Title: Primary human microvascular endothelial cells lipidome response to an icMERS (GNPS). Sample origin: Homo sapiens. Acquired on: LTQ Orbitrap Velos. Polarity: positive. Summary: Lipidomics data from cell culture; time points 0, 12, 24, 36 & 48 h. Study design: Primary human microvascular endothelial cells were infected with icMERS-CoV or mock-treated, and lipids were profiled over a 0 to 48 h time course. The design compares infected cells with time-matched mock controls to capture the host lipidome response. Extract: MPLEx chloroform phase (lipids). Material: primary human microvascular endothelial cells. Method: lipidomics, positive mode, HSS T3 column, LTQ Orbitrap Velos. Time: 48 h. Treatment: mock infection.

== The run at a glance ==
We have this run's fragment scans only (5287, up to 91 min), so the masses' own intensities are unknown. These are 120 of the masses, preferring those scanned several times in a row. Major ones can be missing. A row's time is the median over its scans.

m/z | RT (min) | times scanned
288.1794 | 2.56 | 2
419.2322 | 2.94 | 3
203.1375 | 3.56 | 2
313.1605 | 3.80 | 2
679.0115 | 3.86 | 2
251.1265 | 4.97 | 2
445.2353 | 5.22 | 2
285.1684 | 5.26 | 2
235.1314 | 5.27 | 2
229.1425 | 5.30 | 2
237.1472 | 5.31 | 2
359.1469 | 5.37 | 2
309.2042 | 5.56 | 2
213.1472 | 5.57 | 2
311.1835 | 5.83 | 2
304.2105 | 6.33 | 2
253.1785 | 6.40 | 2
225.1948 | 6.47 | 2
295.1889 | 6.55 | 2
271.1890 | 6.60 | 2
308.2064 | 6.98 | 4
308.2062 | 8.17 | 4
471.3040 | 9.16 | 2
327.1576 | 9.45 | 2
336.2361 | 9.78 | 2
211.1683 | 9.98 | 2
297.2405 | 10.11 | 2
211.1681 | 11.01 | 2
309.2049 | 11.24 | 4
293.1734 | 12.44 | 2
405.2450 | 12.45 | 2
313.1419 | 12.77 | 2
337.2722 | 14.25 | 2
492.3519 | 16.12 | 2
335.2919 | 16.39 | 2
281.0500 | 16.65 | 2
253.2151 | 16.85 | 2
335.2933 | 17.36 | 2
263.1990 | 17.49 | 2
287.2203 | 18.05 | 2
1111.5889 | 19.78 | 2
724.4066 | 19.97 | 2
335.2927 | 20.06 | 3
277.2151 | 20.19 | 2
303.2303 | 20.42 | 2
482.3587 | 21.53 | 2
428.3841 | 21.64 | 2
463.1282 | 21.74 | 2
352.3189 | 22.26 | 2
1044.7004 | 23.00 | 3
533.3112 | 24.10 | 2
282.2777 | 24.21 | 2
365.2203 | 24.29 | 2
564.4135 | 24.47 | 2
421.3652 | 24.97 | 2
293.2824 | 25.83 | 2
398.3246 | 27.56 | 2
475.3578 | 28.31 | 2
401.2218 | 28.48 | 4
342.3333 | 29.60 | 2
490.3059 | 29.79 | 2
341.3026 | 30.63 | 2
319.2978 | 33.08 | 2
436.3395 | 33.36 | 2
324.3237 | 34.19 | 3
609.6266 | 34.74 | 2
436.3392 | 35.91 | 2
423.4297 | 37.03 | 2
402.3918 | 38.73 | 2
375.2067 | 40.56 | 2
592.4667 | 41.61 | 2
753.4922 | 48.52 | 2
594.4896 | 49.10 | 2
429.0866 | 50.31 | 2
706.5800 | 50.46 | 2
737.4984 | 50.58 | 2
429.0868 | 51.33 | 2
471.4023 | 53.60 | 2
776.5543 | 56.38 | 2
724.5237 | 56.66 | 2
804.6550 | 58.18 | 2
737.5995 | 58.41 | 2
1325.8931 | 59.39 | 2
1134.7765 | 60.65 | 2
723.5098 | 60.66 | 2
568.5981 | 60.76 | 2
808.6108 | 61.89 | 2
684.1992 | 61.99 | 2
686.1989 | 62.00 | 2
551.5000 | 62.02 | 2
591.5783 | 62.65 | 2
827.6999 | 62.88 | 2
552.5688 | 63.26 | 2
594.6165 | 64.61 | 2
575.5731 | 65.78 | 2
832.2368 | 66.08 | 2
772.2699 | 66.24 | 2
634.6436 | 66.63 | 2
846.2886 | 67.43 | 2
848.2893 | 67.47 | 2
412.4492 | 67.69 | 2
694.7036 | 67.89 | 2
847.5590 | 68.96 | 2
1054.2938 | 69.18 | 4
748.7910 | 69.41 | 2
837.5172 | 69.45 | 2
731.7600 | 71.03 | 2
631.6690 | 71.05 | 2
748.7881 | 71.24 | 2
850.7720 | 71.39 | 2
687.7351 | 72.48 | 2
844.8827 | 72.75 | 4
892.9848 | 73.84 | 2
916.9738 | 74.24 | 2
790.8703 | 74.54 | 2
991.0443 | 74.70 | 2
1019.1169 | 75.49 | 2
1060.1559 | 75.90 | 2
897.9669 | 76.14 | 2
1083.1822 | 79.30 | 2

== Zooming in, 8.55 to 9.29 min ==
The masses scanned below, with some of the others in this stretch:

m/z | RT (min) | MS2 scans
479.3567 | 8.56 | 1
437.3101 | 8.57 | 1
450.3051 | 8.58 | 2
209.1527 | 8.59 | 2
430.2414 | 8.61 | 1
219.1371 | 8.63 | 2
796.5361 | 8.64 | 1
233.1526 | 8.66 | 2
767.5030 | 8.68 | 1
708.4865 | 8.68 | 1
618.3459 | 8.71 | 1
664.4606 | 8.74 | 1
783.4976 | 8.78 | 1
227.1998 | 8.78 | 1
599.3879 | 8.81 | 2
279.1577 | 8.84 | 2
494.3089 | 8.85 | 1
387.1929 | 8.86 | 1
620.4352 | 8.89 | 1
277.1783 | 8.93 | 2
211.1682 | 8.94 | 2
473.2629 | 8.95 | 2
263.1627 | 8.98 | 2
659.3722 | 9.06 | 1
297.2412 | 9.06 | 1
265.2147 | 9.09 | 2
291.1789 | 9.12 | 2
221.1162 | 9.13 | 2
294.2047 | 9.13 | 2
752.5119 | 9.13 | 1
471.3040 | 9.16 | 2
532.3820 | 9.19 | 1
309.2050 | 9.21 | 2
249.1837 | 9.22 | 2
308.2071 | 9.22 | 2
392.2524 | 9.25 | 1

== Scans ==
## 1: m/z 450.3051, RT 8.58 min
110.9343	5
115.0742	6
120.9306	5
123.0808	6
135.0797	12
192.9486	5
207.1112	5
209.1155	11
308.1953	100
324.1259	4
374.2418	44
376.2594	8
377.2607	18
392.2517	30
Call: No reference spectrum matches. Formula: undetermined.

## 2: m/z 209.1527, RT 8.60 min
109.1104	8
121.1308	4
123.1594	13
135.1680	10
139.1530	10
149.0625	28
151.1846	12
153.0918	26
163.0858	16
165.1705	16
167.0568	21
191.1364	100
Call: Composition C13H21O2+; not identified further. A better scan would help confirm this. Much of the strong signal is not assigned to this ion.

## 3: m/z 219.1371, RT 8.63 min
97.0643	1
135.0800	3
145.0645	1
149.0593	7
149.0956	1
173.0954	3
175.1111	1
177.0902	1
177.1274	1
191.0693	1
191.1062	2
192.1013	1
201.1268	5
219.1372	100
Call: Composition C14H19O2+; not identified further. Possibly formed in the source.
Assigned peaks: m/z 97.0643 C6H9O+; m/z 135.0800 C9H11O+; m/z 145.0645 C10H9O+; m/z 149.0593 C9H9O2+; m/z 149.0956 C10H13O+; m/z 173.0954 C12H13O+; m/z 175.1111 C12H15O+; m/z 177.0902 C11H13O2+; m/z 177.1274 C12H17O+; m/z 191.1062 C12H15O2+; m/z 201.1268 C14H17O+; m/z 219.1372 precursor

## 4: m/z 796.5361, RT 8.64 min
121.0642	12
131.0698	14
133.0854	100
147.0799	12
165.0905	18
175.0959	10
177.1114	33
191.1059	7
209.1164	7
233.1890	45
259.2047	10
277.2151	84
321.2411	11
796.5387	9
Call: Likely formula C40H74O14 ([M+NH4]+, ion C40H78NO14+).
Candidates for C40H74O14 [M+NH4]+, with the chance of each: Triton X-100.13, CC(C)(C)CC(C)(C)c1ccc(OCCOCCOCCOCCOCCOCCOCCOCCOCCOCCOCCOCCOCCO)cc1: 0.46; CCCCCCCCc1ccc(OCCOCCOCCOCCOCCOCCOCCOCCOCCOCCOCCOCCOCCO)cc1: 0.13; other: 0.41
Assigned peaks: m/z 121.0642 C8H9O+; m/z 131.0698 C6H11O3+; m/z 133.0854 C6H13O3+; m/z 147.0799 C10H11O+; m/z 165.0905 C10H13O2+; m/z 175.0959 C8H15O4+; m/z 177.1114 C8H17O4+; m/z 191.1059 C12H15O2+; m/z 209.1164 C12H17O3+; m/z 233.1890 C16H25O+; m/z 259.2047 C18H27O+; m/z 277.2151 C18H29O2+; m/z 321.2411 C20H33O3+; m/z 796.5387 precursor

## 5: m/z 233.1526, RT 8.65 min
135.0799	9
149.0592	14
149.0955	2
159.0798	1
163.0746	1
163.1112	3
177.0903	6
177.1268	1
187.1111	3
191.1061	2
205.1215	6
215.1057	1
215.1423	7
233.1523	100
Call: Composition C15H21O2+; not identified further.
Assigned peaks: m/z 135.0799 C9H11O+; m/z 149.0592 C9H9O2+; m/z 149.0955 C10H13O+; m/z 159.0798 C11H11O+; m/z 163.0746 C10H11O2+; m/z 163.1112 C11H15O+; m/z 177.0903 C11H13O2+; m/z 177.1268 C12H17O+; m/z 187.1111 C13H15O+; m/z 191.1061 C12H15O2+; m/z 205.1215 C13H17O2+; m/z 215.1423 C15H19O+; m/z 233.1523 precursor

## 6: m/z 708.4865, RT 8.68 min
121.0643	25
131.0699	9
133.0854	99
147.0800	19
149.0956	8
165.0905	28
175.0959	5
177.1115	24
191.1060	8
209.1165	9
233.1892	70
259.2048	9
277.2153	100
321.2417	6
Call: Likely formula C36H66O12 ([M+NH4]+, ion C36H70NO12+).
Candidates for C36H66O12 [M+NH4]+, with the chance of each: Octoxynol-11, CC(C)(C)CC(C)(C)c1ccc(OCCOCCOCCOCCOCCOCCOCCOCCOCCOCCOCCO)cc1: 0.44; CCCCCCCCc1ccc(OCCOCCOCCOCCOCCOCCOCCOCCOCCOCCOCCO)cc1: 0.20; other: 0.36
Assigned peaks: m/z 121.0643 C8H9O+; m/z 131.0699 C6H11O3+; m/z 133.0854 C6H13O3+; m/z 147.0800 C10H11O+; m/z 149.0956 C10H13O+; m/z 165.0905 C10H13O2+; m/z 175.0959 C8H15O4+; m/z 177.1115 C8H17O4+; m/z 191.1060 C12H15O2+; m/z 209.1165 C12H17O3+; m/z 233.1892 C16H25O+; m/z 259.2048 C18H27O+; m/z 277.2153 C18H29O2+; m/z 321.2417 C20H33O3+

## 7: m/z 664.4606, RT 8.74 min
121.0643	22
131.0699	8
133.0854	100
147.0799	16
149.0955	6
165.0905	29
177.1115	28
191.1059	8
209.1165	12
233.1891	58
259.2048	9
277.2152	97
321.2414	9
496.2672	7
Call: Likely formula C34H62O11 ([M+NH4]+, ion C34H66NO11+). Likely class: Benzene and substituted derivatives.
Candidates for C34H62O11 [M+NH4]+, with the chance of each: Oxtoxynol-10, CC(C)(C)CC(C)(C)c1ccc(OCCOCCOCCOCCOCCOCCOCCOCCOCCOCCO)cc1: 0.47; CCCCCCCCc1ccc(OCCOCCOCCOCCOCCOCCOCCOCCOCCOCCO)cc1: 0.09; CCCCCC(C)(C)c1ccc(OCCOCCOCCOCCOCCOCCOCCOCCOCCOCCO)cc1: 0.03; other: 0.41
Assigned peaks: m/z 121.0643 C8H9O+; m/z 131.0699 C6H11O3+; m/z 133.0854 C6H13O3+; m/z 147.0799 C10H11O+; m/z 149.0955 C10H13O+; m/z 165.0905 C10H13O2+; m/z 177.1115 C8H17O4+; m/z 191.1059 C12H15O2+; m/z 209.1165 C12H17O3+; m/z 233.1891 C16H25O+; m/z 259.2048 C18H27O+; m/z 277.2152 C18H29O2+; m/z 321.2414 C20H33O3+

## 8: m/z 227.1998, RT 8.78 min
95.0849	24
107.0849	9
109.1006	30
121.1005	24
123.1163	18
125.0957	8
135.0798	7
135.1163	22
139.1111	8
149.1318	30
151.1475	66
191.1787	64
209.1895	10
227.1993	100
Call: Composition C14H27O2+; not identified further.
Assigned peaks: m/z 95.0849 C7H11+; m/z 107.0849 C8H11+; m/z 109.1006 C8H13+; m/z 121.1005 C9H13+; m/z 123.1163 C9H15+; m/z 125.0957 C8H13O+; m/z 139.1111 C9H15O+; m/z 149.1318 C11H17+; m/z 151.1475 C11H19+; m/z 191.1787 C14H23+; m/z 209.1895 C14H25O+; m/z 227.1993 precursor

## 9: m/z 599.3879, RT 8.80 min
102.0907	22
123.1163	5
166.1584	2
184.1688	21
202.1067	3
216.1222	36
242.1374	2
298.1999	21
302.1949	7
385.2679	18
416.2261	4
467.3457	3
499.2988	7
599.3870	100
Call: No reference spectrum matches. Formula candidates: C31H55N2O9+ 0.39. Small ions: 166.1584 C11H20N+, 123.1163 C9H15+.

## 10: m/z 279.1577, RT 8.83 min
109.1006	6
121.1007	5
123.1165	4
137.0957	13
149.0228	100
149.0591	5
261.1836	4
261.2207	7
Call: Likely formula C16H22O4 ([M+H]+, ion C16H23O4+). Likely class: Benzene and substituted derivatives.
Assigned peaks: m/z 109.1006 C8H13+; m/z 121.1007 C9H13+; m/z 123.1165 C9H15+; m/z 137.0957 C9H13O+; m/z 149.0228 C8H5O3+; m/z 149.0591 C9H9O2+

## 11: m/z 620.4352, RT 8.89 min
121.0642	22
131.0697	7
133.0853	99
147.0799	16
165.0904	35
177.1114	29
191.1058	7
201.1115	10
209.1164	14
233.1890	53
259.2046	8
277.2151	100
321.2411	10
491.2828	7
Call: Likely formula C32H58O10 ([M+NH4]+, ion C32H62NO10+). Likely class: Benzene and substituted derivatives.
Candidates for C32H58O10 [M+NH4]+, with the chance of each: Igepal CA, CC(C)(C)CC(C)(C)c1ccc(OCCOCCOCCOCCOCCOCCOCCOCCOCCO)cc1: 0.44; CCCCCCCCc1ccc(OCCOCCOCCOCCOCCOCCOCCOCCOCCO)cc1: 0.14; other: 0.42
Assigned peaks: m/z 121.0642 C8H9O+; m/z 131.0697 C6H11O3+; m/z 133.0853 C6H13O3+; m/z 147.0799 C10H11O+; m/z 165.0904 C10H13O2+; m/z 177.1114 C8H17O4+; m/z 191.1058 C12H15O2+; m/z 201.1115 C10H17O4+; m/z 209.1164 C12H17O3+; m/z 233.1890 C16H25O+; m/z 259.2046 C18H27O+; m/z 277.2151 C18H29O2+; m/z 321.2411 C20H33O3+; m/z 491.2828 C24H43O10+

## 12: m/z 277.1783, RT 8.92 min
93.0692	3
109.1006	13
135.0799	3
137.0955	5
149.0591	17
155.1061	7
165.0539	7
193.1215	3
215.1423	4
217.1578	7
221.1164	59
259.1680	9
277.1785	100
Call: Composition C17H25O3+; not identified further.
Assigned peaks: m/z 93.0692 C7H9+; m/z 109.1006 C8H13+; m/z 135.0799 C9H11O+; m/z 137.0955 C9H13O+; m/z 149.0591 C9H9O2+; m/z 155.1061 C9H15O2+; m/z 165.0539 C9H9O3+; m/z 193.1215 C12H17O2+; m/z 215.1423 C15H19O+; m/z 217.1578 C15H21O+; m/z 221.1164 C13H17O3+; m/z 259.1680 C17H23O2+; m/z 277.1785 precursor

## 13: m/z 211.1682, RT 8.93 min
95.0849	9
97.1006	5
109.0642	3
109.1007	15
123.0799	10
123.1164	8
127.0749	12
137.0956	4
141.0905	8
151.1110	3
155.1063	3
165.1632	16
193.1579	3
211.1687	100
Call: Likely formula C13H22O2 ([M+H]+, ion C13H23O2+).
Candidates for C13H22O2 [M+H]+, with the chance of each: 2-heptyl-3,4-dimethyl-2H-furan-5-one, CCCCCCCC1OC(=O)C(C)=C1C: 0.17; 5-methyl-3-(5-methylheptyl)furan-2(5H)-one, CCC(C)CCCCC1=CC(C)OC1=O: 0.04; 3-nonylideneoxolan-2-one, CCCCCCCCC=C1CCOC1=O: 0.03; other: 0.76
Assigned peaks: m/z 95.0849 C7H11+; m/z 97.1006 C7H13+; m/z 109.0642 C7H9O+; m/z 109.1007 C8H13+; m/z 123.0799 C8H11O+; m/z 123.1164 C9H15+; m/z 127.0749 C7H11O2+; m/z 137.0956 C9H13O+; m/z 141.0905 C8H13O2+; m/z 151.1110 C10H15O+; m/z 155.1063 C9H15O2+; m/z 165.1632 C12H21+; m/z 193.1579 C13H21O+; m/z 211.1687 precursor

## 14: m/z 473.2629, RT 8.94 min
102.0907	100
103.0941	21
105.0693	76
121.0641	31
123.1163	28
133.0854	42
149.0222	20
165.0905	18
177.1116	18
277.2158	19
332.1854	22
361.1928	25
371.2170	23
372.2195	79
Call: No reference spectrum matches. Formula candidates: C26H37N2O6+ 0.20. Small ions: 133.0854 C6H13O3+, 123.1163 C9H15+, 121.0641 C8H9O+, 105.0693 C8H9+. Possible markers: 133.0854 (polyethylene glycol unit).

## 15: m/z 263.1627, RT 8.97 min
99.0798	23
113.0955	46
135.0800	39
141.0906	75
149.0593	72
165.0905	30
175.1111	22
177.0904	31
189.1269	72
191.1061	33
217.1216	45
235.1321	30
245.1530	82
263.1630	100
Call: Likely formula C16H22O3 ([M+H]+, ion C16H23O3+).
Assigned peaks: m/z 99.0798 C6H11O+; m/z 113.0955 C7H13O+; m/z 135.0800 C9H11O+; m/z 141.0906 C8H13O2+; m/z 149.0593 C9H9O2+; m/z 165.0905 C10H13O2+; m/z 175.1111 C12H15O+; m/z 177.0904 C11H13O2+; m/z 189.1269 C13H17O+; m/z 191.1061 C12H15O2+; m/z 217.1216 C14H17O2+; m/z 235.1321 C14H19O3+; m/z 245.1530 C16H21O2+; m/z 263.1630 precursor

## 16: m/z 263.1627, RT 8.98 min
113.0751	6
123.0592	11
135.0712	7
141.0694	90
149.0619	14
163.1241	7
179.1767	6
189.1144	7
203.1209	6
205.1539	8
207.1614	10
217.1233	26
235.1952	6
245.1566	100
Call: Best ion formula, uncertain: C16H23O3+.

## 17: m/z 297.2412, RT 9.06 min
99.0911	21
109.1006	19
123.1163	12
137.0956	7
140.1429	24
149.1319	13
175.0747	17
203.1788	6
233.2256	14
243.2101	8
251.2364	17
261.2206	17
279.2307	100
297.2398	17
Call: Composition C18H33O3+; not identified further.
Assigned peaks: m/z 109.1006 C8H13+; m/z 123.1163 C9H15+; m/z 137.0956 C9H13O+; m/z 149.1319 C11H17+; m/z 203.1788 C15H23+; m/z 233.2256 C17H29+; m/z 243.2101 C18H27+; m/z 251.2364 C17H31O+; m/z 261.2206 C18H29O+; m/z 279.2307 C18H31O2+; m/z 297.2398 precursor

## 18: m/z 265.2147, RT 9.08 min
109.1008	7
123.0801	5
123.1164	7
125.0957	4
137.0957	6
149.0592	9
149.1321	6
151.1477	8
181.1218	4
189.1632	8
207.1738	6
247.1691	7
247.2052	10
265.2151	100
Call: Composition C17H29O2+; not identified further.
Assigned peaks: m/z 109.1008 C8H13+; m/z 123.0801 C8H11O+; m/z 123.1164 C9H15+; m/z 125.0957 C8H13O+; m/z 137.0957 C9H13O+; m/z 149.1321 C11H17+; m/z 151.1477 C11H19+; m/z 181.1218 C11H17O2+; m/z 189.1632 C14H21+; m/z 207.1738 C14H23O+; m/z 247.2052 C17H27O+; m/z 265.2151 precursor

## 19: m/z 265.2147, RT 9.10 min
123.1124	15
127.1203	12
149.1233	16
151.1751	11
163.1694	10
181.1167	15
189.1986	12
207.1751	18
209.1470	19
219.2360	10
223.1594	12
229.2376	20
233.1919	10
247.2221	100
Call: Composition C17H29O2+; not identified further. A better scan would help confirm this. Much of the strong signal is not assigned to this ion.

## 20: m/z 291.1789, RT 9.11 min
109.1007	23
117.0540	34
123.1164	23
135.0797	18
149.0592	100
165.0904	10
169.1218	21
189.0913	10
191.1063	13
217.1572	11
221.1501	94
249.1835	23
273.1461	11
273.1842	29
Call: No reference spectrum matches. Formula: undetermined. Small ions: 169.1218 C10H17O2+, 123.1164 C9H15+, 117.0540 C5H9O3+, 109.1007 C8H13+.

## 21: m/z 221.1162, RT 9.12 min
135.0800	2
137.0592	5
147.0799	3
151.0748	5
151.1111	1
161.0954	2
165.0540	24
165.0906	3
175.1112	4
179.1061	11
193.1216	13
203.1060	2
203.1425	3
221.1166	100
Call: Composition C13H17O3+; not identified further.
Assigned peaks: m/z 135.0800 C9H11O+; m/z 137.0592 C8H9O2+; m/z 147.0799 C10H11O+; m/z 151.0748 C9H11O2+; m/z 151.1111 C10H15O+; m/z 161.0954 C11H13O+; m/z 165.0540 C9H9O3+; m/z 165.0906 C10H13O2+; m/z 175.1112 C12H15O+; m/z 179.1061 C11H15O2+; m/z 193.1216 C12H17O2+; m/z 203.1060 C13H15O2+; m/z 221.1166 precursor

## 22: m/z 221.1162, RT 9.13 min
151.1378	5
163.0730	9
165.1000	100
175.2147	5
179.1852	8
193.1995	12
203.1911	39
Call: Composition C13H17O3+; not identified further. A better scan would help confirm this. Much of the strong signal is not assigned to this ion.

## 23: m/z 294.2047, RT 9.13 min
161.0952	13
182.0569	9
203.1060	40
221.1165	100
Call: Likely formula C17H24O3 ([M+NH4]+, ion C17H28NO3+). Likely class: Benzene and substituted derivatives.
Assigned peaks: m/z 161.0952 C11H13O+; m/z 221.1165 C13H17O3+

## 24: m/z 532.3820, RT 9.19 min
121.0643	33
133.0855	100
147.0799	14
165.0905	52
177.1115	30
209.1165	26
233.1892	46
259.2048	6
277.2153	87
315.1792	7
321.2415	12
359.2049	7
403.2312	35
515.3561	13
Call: Likely CC(C)(C)CC(C)(C)c1ccc(OCCOCCOCCOCCOCCOCCOCCO)cc1 (C28H50O8, [M+NH4]+). Likely class: Benzene and substituted derivatives.
Candidates for C28H50O8 [M+NH4]+, with the chance of each: CC(C)(C)CC(C)(C)c1ccc(OCCOCCOCCOCCOCCOCCOCCO)cc1: 0.74; other: 0.26
Assigned peaks: m/z 121.0643 C8H9O+; m/z 147.0799 C10H11O+; m/z 165.0905 C10H13O2+; m/z 209.1165 C12H17O3+; m/z 233.1892 C16H25O+ (*CCOc1ccc(C(C)(C)CC(C)(C)C)cc1); m/z 259.2048 C18H27O+; m/z 277.2153 C18H29O2+ (*CCOCCOc1ccc(C(C)(C)CC(C)(C)C)cc1); m/z 315.1792 C16H27O6+; m/z 359.2049 C18H31O7+; m/z 403.2312 C20H35O8+ (*c1ccc(OCCOCCOCCOCCOCCOCCOCCO)cc1); m/z 515.3561 C28H51O8+

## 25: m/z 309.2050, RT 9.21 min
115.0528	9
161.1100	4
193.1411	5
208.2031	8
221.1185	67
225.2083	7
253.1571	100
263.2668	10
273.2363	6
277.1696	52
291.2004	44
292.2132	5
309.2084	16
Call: Composition C18H29O4+; not identified further. A better scan would help confirm this.

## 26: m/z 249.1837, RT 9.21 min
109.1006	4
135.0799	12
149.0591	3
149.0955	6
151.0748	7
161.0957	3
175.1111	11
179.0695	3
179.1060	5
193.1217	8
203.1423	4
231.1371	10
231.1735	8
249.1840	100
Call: Likely formula C16H24O2 ([M+H]+, ion C16H25O2+).
Assigned peaks: m/z 109.1006 C8H13+; m/z 135.0799 C9H11O+; m/z 149.0591 C9H9O2+; m/z 149.0955 C10H13O+; m/z 151.0748 C9H11O2+; m/z 161.0957 C11H13O+; m/z 175.1111 C12H15O+; m/z 179.1060 C11H15O2+; m/z 193.1217 C12H17O2+; m/z 203.1423 C14H19O+; m/z 231.1735 C16H23O+; m/z 249.1840 precursor

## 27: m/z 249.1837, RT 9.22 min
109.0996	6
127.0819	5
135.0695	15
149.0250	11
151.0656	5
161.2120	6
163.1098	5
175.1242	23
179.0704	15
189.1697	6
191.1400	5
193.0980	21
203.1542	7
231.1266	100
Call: Composition C16H25O2+; not identified further. A better scan would help confirm this. Much of the strong signal is not assigned to this ion.

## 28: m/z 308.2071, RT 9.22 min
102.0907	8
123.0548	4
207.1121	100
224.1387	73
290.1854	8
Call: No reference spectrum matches. Formula: undetermined.

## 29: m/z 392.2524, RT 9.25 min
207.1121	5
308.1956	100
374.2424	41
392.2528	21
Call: Likely formula C21H33N3O4 ([M+H]+, ion C21H34N3O4+). Likely class: Benzene and substituted derivatives.
Candidates for C21H33N3O4 [M+H]+, with the chance of each: CC(C)(C)C(=O)Nc1cc(NC(=O)C(C)(C)C)c(O)c(NC(=O)C(C)(C)C)c1 (in silico): 0.04; CC(C)CC(=O)Nc1cc(NC(=O)CC(C)C)c(O)c(NC(=O)CC(C)C)c1 (in silico): 0.04; CCCCC(=O)Nc1cc(NC(=O)CCCC)c(O)c(NC(=O)CCCC)c1 (in silico): 0.03; other: 0.89
Assigned peaks: m/z 207.1121 C11H15N2O2+; m/z 308.1956 C16H26N3O3+; m/z 374.2424 C21H32N3O3+; m/z 392.2528 precursor

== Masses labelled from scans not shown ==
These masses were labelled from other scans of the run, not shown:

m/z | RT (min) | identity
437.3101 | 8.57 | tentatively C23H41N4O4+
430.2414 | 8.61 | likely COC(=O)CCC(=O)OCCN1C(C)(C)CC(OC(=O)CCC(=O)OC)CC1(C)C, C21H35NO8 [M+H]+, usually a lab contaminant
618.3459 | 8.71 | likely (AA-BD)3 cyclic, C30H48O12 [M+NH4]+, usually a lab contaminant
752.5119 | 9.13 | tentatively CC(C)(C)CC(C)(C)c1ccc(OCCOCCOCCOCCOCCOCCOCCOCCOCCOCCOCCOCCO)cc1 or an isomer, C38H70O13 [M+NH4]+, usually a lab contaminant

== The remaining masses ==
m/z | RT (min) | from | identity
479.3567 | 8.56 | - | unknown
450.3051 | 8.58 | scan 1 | unknown
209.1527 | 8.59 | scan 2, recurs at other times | probably C13H21O2+ (the spectrum may be mixed) (perhaps background, or a peak's tail)
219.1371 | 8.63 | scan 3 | C14H19O2+
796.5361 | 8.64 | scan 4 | probably C40H74O14 [M+NH4]+
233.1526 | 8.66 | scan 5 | C15H21O2+
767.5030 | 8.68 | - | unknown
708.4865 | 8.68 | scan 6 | probably C36H66O12 [M+NH4]+
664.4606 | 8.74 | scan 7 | probably C34H62O11 [M+NH4]+
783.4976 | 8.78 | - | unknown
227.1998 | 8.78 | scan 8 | C14H27O2+
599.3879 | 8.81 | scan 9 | unknown
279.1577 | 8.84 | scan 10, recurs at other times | probably C16H22O4 [M+H]+ (perhaps background, or a peak's tail)
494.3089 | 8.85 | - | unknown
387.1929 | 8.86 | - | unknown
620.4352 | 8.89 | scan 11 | probably C32H58O10 [M+NH4]+
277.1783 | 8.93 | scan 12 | C17H25O3+
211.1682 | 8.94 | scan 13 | probably C13H22O2 [M+H]+
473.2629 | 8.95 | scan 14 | unknown
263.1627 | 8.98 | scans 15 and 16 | probably C16H22O3 [M+H]+
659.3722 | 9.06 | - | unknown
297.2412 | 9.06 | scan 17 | C18H33O3+
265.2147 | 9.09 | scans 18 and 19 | C17H29O2+
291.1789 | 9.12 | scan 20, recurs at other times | unknown (perhaps background, or a peak's tail)
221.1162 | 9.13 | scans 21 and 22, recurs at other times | C13H17O3+ (perhaps background, or a peak's tail)
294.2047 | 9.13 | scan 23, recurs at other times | probably C17H24O3 [M+NH4]+ (perhaps background, or a peak's tail)
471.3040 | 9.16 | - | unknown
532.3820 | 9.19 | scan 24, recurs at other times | likely CC(C)(C)CC(C)(C)c1ccc(OCCOCCOCCOCCOCCOCCOCCO)cc1, C28H50O8 [M+NH4]+, usually a lab contaminant (perhaps background, or a peak's tail)
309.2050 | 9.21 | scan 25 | probably C18H29O4+
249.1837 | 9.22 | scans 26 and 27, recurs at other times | probably C16H24O2 [M+H]+ (perhaps background, or a peak's tail)
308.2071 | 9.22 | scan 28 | unknown
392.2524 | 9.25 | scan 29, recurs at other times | probably C21H33N3O4 [M+H]+ (perhaps background, or a peak's tail)